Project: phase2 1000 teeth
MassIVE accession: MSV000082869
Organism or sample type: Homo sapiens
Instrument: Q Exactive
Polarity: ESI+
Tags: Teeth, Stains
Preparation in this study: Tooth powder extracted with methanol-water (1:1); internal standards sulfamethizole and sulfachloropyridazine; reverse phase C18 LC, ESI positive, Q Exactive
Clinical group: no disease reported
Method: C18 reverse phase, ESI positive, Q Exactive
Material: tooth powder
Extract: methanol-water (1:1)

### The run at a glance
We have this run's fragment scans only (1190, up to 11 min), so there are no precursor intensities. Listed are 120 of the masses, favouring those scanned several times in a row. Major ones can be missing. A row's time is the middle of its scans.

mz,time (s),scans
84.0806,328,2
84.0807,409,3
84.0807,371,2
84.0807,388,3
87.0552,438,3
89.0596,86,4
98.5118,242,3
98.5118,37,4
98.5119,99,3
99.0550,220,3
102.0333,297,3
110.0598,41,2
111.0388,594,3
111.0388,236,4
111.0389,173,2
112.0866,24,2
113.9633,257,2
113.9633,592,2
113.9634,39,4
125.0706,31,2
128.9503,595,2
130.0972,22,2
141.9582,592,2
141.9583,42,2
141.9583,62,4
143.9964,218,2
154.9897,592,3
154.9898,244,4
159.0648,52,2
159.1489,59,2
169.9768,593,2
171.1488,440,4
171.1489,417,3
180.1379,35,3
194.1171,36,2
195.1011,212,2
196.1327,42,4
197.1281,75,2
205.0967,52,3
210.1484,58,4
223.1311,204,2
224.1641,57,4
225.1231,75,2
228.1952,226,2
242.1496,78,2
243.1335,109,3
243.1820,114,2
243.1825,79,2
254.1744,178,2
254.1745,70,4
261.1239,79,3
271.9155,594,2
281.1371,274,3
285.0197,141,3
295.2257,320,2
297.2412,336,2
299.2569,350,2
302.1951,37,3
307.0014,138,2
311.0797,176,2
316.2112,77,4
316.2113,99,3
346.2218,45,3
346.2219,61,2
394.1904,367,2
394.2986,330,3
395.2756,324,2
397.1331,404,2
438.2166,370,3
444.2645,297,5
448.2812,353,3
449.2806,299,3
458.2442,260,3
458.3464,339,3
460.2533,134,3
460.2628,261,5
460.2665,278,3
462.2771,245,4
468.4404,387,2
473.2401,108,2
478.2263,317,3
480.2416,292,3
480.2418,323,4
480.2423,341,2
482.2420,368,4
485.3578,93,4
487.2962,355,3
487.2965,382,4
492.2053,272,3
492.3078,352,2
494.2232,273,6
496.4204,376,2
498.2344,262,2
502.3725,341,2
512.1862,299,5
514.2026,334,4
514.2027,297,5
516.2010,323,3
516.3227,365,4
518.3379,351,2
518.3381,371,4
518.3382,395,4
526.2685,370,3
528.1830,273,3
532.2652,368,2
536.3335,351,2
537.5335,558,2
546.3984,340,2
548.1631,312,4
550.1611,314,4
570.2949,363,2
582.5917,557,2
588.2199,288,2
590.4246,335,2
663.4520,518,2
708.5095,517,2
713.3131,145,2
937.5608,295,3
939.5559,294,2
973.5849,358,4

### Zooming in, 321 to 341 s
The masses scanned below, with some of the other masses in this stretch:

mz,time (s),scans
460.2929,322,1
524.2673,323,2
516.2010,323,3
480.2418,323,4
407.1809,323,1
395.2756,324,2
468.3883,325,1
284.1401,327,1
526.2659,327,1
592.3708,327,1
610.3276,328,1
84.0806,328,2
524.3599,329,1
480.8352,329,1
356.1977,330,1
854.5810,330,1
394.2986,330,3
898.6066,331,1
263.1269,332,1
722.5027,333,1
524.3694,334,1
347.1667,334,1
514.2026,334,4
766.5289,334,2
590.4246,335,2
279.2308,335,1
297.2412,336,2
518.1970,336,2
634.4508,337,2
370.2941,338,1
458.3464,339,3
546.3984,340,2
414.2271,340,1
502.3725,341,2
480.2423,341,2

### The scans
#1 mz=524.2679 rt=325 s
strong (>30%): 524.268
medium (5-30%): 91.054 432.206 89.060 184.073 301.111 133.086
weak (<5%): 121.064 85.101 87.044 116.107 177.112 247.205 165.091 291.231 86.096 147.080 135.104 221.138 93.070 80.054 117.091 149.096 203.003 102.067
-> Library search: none. No confident formula. Fragments with one fitting formula: 133.086 C6H13O3+, 121.064 C8H9O+, 116.107 C6H14NO+, 91.054 C7H7+, 89.060 C4H9O2+, 87.044 C4H7O2+, 85.101 C6H13+.

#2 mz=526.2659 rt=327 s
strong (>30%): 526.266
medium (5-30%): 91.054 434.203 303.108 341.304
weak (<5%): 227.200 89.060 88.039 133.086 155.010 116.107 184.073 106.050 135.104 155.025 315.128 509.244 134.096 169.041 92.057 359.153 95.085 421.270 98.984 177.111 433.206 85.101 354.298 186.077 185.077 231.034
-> Ion formula probably C30H37N3NaO4+.
Annotated peaks: m/z 526.266 precursor; m/z 434.203 C23H29N3NaO4+ loss of C7H8; m/z 227.200 C14H27O2+; m/z 116.107 C6H14NO+; m/z 106.050 C3H8NO3+; m/z 91.054 C7H7+; m/z 88.039 C3H6NO2+

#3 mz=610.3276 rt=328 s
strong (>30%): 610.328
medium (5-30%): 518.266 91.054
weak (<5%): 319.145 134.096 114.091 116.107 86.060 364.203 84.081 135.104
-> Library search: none. Candidate ion formulas, none certain: C35H49NO6P+, score 0.38. Fragments with one fitting formula: 134.096 C9H12N+, 114.091 C6H12NO+, 91.054 C7H7+.

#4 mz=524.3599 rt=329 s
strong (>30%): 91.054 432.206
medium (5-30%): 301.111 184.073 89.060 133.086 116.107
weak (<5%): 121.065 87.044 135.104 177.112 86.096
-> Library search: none. No confident formula. Fragments with one fitting formula: 133.086 C6H13O3+, 116.107 C6H14NO+, 91.054 C7H7+, 89.060 C4H9O2+.

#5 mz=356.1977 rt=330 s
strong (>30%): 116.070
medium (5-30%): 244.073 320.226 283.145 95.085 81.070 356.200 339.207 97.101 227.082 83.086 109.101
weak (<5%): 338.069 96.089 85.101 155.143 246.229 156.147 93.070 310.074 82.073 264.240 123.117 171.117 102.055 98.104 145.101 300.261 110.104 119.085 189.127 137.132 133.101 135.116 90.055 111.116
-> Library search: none. Candidate ion formulas, none certain: C18H31NO4P+, score 0.13. Fragments with one fitting formula: 116.070 C5H10NO2+, 109.101 C8H13+, 97.101 C7H13+, 95.085 C7H11+, 83.086 C6H11+, 81.070 C6H9+.

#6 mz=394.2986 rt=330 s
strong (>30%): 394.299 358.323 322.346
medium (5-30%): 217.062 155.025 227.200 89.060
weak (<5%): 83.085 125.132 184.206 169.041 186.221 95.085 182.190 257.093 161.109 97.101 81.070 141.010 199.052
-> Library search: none. No confident formula. Losses from the precursor: HCl to 358.323. Fragments with one fitting formula: 125.132 C9H17+, 89.060 C4H9O2+, 83.085 C6H11+.

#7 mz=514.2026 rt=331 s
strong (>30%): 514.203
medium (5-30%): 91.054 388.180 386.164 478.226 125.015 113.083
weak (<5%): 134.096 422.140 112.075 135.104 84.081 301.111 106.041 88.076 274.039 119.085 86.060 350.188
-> Ion formula probably C25H33NNaO9+. This ion alone may not settle the call.
Annotated peaks: m/z 514.203 precursor; m/z 422.140 C18H25NNaO9+ loss of C7H8; m/z 134.096 C9H12N+; m/z 112.075 C6H10NO+; m/z 91.054 C7H7+; m/z 84.081 C5H10N+

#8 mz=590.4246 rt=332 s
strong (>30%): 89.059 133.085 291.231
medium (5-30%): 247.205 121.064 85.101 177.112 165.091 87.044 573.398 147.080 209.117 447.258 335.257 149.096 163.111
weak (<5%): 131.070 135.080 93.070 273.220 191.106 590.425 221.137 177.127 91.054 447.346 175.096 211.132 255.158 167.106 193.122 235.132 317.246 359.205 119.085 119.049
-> [M+NH4]+ of C31H56O9; a weak lead is CCCCCCCCCc1ccc(OCCOCCOCCOCCOCCOCCOCCOCCO)cc1 or something close to it. Likely class: Phenol ethers.
Annotated peaks: m/z 590.425 precursor; m/z 573.398 C31H57O9+ loss of NH3; m/z 447.258 C22H39O9+ loss of C9H21N; m/z 291.231 C19H31O2+; m/z 247.205 C17H27O+; m/z 209.117 C12H17O3+; m/z 165.091 C10H13O2+; m/z 163.111 C11H15O+; m/z 149.096 C10H13O+; m/z 147.080 C10H11O+; m/z 135.080 C9H11O+; m/z 131.070 C6H11O3+; m/z 121.064 C8H9O+; m/z 87.044 C4H7O2+; m/z 85.101 C6H13+
Candidates for C31H56O9 [M+NH4]+, with the chance of each: 0.30 CCCCCCCCCc1ccc(OCCOCCOCCOCCOCCOCCOCCOCCO)cc1; 0.20 CCCCCCC(C)(C)c1ccc(OCCOCCOCCOCCOCCOCCOCCOCCO)cc1; 0.50 not listed

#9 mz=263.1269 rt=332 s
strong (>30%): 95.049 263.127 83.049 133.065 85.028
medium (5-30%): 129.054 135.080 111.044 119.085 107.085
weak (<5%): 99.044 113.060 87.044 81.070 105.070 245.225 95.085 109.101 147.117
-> Ion formula C15H19O4+; adduct and structure open.
Annotated peaks: m/z 263.127 precursor; m/z 135.080 C9H11O+ loss of C6H8O3; m/z 133.065 C9H9O+ loss of C6H10O3; m/z 129.054 C6H9O3+ loss of C9H10O; m/z 119.085 C9H11+ loss of C6H8O4; m/z 111.044 C6H7O2+ loss of C9H12O2; m/z 107.085 C8H11+ loss of C7H8O4; m/z 99.044 C5H7O2+ loss of C10H12O2; m/z 95.049 C6H7O+ loss of C9H12O3; m/z 85.028 C4H5O2+ loss of C11H14O2; m/z 83.049 C5H7O+ loss of C10H12O3

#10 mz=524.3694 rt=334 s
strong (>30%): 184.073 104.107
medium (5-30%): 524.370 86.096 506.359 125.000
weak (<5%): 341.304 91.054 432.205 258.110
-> Fragments are those of a lysophosphatidylcholine. Mass fits LPC 18:0, C26H54NO7P, as [M+H]+.
Annotated peaks: m/z 524.370 precursor; m/z 506.359 C26H53NO6P+ loss of H2O; m/z 184.073 C5H15NO4P+; m/z 125.000 C2H6O4P+; m/z 104.107 C5H14NO+; m/z 86.096 C5H12N+

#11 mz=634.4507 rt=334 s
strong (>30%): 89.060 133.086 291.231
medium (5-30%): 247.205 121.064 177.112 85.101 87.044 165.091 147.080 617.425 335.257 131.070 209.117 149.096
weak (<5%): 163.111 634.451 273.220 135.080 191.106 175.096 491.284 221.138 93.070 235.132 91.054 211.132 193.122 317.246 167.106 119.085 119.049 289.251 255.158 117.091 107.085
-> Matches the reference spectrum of Nonoxynol-9. Formula C33H60O10, ion [M+NH4]+, structure CCCCCCCCCc1ccc(OCCOCCOCCOCCOCCOCCOCCOCCOCCO)cc1. Belongs to Benzenoids > Phenol ethers.
Annotated peaks: m/z 634.451 precursor; m/z 617.425 C33H61O10+ loss of NH3; m/z 491.284 C24H43O10+ from *c1ccc(OCCOCCOCCOCCOCCOCCOCCOCCOCCO)cc1; m/z 335.257 C21H35O3+ from *CCOCCOCCOc1ccc(CCCCCCCCC)cc1; m/z 291.231 C19H31O2+ from *CCOCCOc1ccc(CCCCCCCCC)cc1; m/z 273.220 C19H29O+; m/z 247.205 C17H27O+ from *CCOc1ccc(CCCCCCCCC)cc1; m/z 221.138 C10H21O5+ from *CCOCCOCCOCCOCCO; m/z 211.132 C12H19O3+; m/z 209.117 C12H17O3+; m/z 193.122 C12H17O2+; m/z 191.106 C12H15O2+; m/z 177.112 C8H17O4+ from *CCOCCOCCOCCO; m/z 175.096 C8H15O4+; m/z 165.091 C10H13O2+; m/z 163.111 C11H15O+; m/z 149.096 C10H13O+; m/z 147.080 C10H11O+; m/z 135.080 C9H11O+; m/z 133.086 C6H13O3+ from *CCOCCOCCO; m/z 131.070 C6H11O3+; m/z 121.064 C8H9O+; m/z 119.085 C9H11+; m/z 119.049 C8H7O+; m/z 93.070 C7H9+; m/z 91.054 C7H7+ benzyl/tropylium; m/z 89.060 C4H9O2+ from *CCOCCO; m/z 87.044 C4H7O2+; m/z 85.101 C6H13+ from *CCCCCC

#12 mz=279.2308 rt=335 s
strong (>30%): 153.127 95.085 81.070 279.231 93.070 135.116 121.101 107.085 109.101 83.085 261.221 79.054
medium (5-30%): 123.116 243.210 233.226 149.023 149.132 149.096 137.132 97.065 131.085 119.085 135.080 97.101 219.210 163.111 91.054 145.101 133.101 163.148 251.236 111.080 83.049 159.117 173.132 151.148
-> Ion formula C18H31O2+; adduct and structure open. Likely class: Fatty Acyls.
Annotated peaks: m/z 279.231 precursor; m/z 261.221 C18H29O+ loss of H2O; m/z 251.236 C17H31O+ loss of CO; m/z 243.210 C18H27+ loss of 2 H2O; m/z 233.226 C17H29+ loss of CH2O2; m/z 219.210 C16H27+ loss of C2H4O2; m/z 163.148 C12H19+ loss of C6H12O2; m/z 163.111 C11H15O+ loss of C7H16O; m/z 153.127 C10H17O+ loss of C8H14O; m/z 151.148 C11H19+ loss of C7H12O2; m/z 149.132 C11H17+ loss of C7H14O2; m/z 149.096 C10H13O+ loss of C8H18O; m/z 145.101 C11H13+; m/z 137.132 C10H17+ loss of C8H14O2; m/z 135.116 C10H15+ loss of C8H16O2; m/z 135.080 C9H11O+ loss of C9H20O; m/z 133.101 C10H13+ loss of C8H18O2; m/z 131.085 C10H11+; m/z 123.116 C9H15+ loss of C9H16O2; m/z 121.101 C9H13+ loss of C9H18O2; m/z 119.085 C9H11+ loss of C9H20O2; m/z 111.080 C7H11O+ loss of C11H20O; m/z 109.101 C8H13+ loss of C10H18O2; m/z 107.085 C8H11+ loss of C10H20O2; m/z 97.101 C7H13+ loss of C11H18O2; m/z 97.065 C6H9O+ loss of C12H22O; m/z 95.085 C7H11+ loss of C11H20O2; m/z 93.070 C7H9+ loss of C11H22O2; m/z 91.054 C7H7+ loss of C11H24O2; m/z 83.085 C6H11+ loss of C12H20O2; m/z 83.049 C5H7O+ loss of C13H24O; m/z 81.070 C6H9+ loss of C12H22O2; m/z 79.054 C6H7+

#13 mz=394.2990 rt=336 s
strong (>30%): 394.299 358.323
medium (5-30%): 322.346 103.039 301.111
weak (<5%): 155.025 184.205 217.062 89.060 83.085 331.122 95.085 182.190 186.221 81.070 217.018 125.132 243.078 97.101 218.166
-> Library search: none. No confident formula. Losses from the precursor: HCl to 358.323. Fragments with one fitting formula: 103.039 C4H7O3+.

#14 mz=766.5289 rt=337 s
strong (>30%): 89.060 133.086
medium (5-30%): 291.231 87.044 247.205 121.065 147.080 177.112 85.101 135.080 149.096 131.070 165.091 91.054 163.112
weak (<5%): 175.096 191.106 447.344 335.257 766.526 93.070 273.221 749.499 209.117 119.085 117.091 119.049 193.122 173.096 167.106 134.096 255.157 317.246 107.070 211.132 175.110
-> [M+NH4]+ of C39H72O13; a weak lead is CCCCCCCCCc1ccc(OCCOCCOCCOCCOCCOCCOCCOCCOCCOCCOCCOCCO)cc1 or something close to it.
Annotated peaks: m/z 766.526 precursor; m/z 291.231 C19H31O2+; m/z 247.205 C17H27O+; m/z 177.112 C8H17O4+; m/z 175.096 C8H15O4+; m/z 165.091 C10H13O2+; m/z 163.112 C11H15O+; m/z 149.096 C10H13O+; m/z 147.080 C10H11O+; m/z 135.080 C9H11O+; m/z 133.086 C6H13O3+; m/z 131.070 C6H11O3+; m/z 121.065 C8H9O+; m/z 91.054 C7H7+; m/z 89.060 C4H9O2+; m/z 87.044 C4H7O2+; m/z 85.101 C6H13+
Candidates for C39H72O13 [M+NH4]+, with the chance of each: 0.33 CCCCCCCCCc1ccc(OCCOCCOCCOCCOCCOCCOCCOCCOCCOCCOCCOCCO)cc1; 0.04 CCCCCCC(C)(C)c1ccc(OCCOCCOCCOCCOCCOCCOCCOCCOCCOCCOCCOCCO)cc1; 0.63 not listed

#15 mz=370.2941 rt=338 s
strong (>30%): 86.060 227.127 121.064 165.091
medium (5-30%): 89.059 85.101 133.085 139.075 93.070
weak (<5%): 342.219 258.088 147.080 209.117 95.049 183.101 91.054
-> Ion formula C21H40NO4+; adduct and structure open.
Annotated peaks: m/z 227.127 C12H19O4+ loss of C9H21N; m/z 165.091 C10H13O2+; m/z 139.075 C8H11O2+; m/z 121.064 C8H9O+; m/z 93.070 C7H9+; m/z 85.101 C6H13+

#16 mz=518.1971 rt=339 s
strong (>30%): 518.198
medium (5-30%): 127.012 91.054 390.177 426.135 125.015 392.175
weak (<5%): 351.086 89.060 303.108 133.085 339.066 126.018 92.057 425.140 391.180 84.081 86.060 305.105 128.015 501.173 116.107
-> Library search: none. No confident formula. Fragments with one fitting formula: 133.085 C6H13O3+, 91.054 C7H7+, 89.060 C4H9O2+.

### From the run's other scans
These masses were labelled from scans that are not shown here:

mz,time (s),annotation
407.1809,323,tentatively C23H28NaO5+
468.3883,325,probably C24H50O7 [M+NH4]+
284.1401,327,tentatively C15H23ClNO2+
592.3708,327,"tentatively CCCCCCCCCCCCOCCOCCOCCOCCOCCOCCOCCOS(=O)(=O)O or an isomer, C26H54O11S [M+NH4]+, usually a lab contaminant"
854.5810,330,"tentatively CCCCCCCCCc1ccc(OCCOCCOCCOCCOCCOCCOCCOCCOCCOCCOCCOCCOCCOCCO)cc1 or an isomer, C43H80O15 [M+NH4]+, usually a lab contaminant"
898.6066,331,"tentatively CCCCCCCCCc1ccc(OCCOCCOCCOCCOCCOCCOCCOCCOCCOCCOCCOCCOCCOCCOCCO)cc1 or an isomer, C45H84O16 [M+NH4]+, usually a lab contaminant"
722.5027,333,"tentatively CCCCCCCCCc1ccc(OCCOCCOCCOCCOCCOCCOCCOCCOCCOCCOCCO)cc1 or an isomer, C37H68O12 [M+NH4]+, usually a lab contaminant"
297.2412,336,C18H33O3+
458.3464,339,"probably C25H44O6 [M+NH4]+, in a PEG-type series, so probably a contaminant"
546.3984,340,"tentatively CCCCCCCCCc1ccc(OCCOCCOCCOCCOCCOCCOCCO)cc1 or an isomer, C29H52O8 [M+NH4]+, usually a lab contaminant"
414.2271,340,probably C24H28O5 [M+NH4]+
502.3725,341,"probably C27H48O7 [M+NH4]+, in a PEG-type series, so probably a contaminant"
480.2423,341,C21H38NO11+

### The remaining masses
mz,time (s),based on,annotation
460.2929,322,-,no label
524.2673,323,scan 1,no label
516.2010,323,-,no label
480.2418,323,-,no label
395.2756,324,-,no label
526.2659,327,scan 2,tentatively C30H37N3NaO4+
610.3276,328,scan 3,no label
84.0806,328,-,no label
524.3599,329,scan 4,no label
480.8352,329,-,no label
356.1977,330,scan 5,no label
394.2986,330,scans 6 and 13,no label
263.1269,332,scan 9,C15H19O4+
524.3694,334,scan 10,"LPC 18:0, C26H54NO7P [M+H]+"
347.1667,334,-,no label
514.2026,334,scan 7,tentatively C25H33NNaO9+
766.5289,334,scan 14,"tentatively CCCCCCCCCc1ccc(OCCOCCOCCOCCOCCOCCOCCOCCOCCOCCOCCOCCO)cc1 or an isomer, C39H72O13 [M+NH4]+, usually a lab contaminant"
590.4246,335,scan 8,"tentatively CCCCCCCCCc1ccc(OCCOCCOCCOCCOCCOCCOCCOCCO)cc1 or an isomer, C31H56O9 [M+NH4]+, usually a lab contaminant"
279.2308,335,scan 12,C18H31O2+
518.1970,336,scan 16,no label
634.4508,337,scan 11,"putatively Nonoxynol-9, C33H60O10 [M+NH4]+, usually a lab contaminant"
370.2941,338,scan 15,"C21H40NO4+, in a PEG-type series, so probably a contaminant"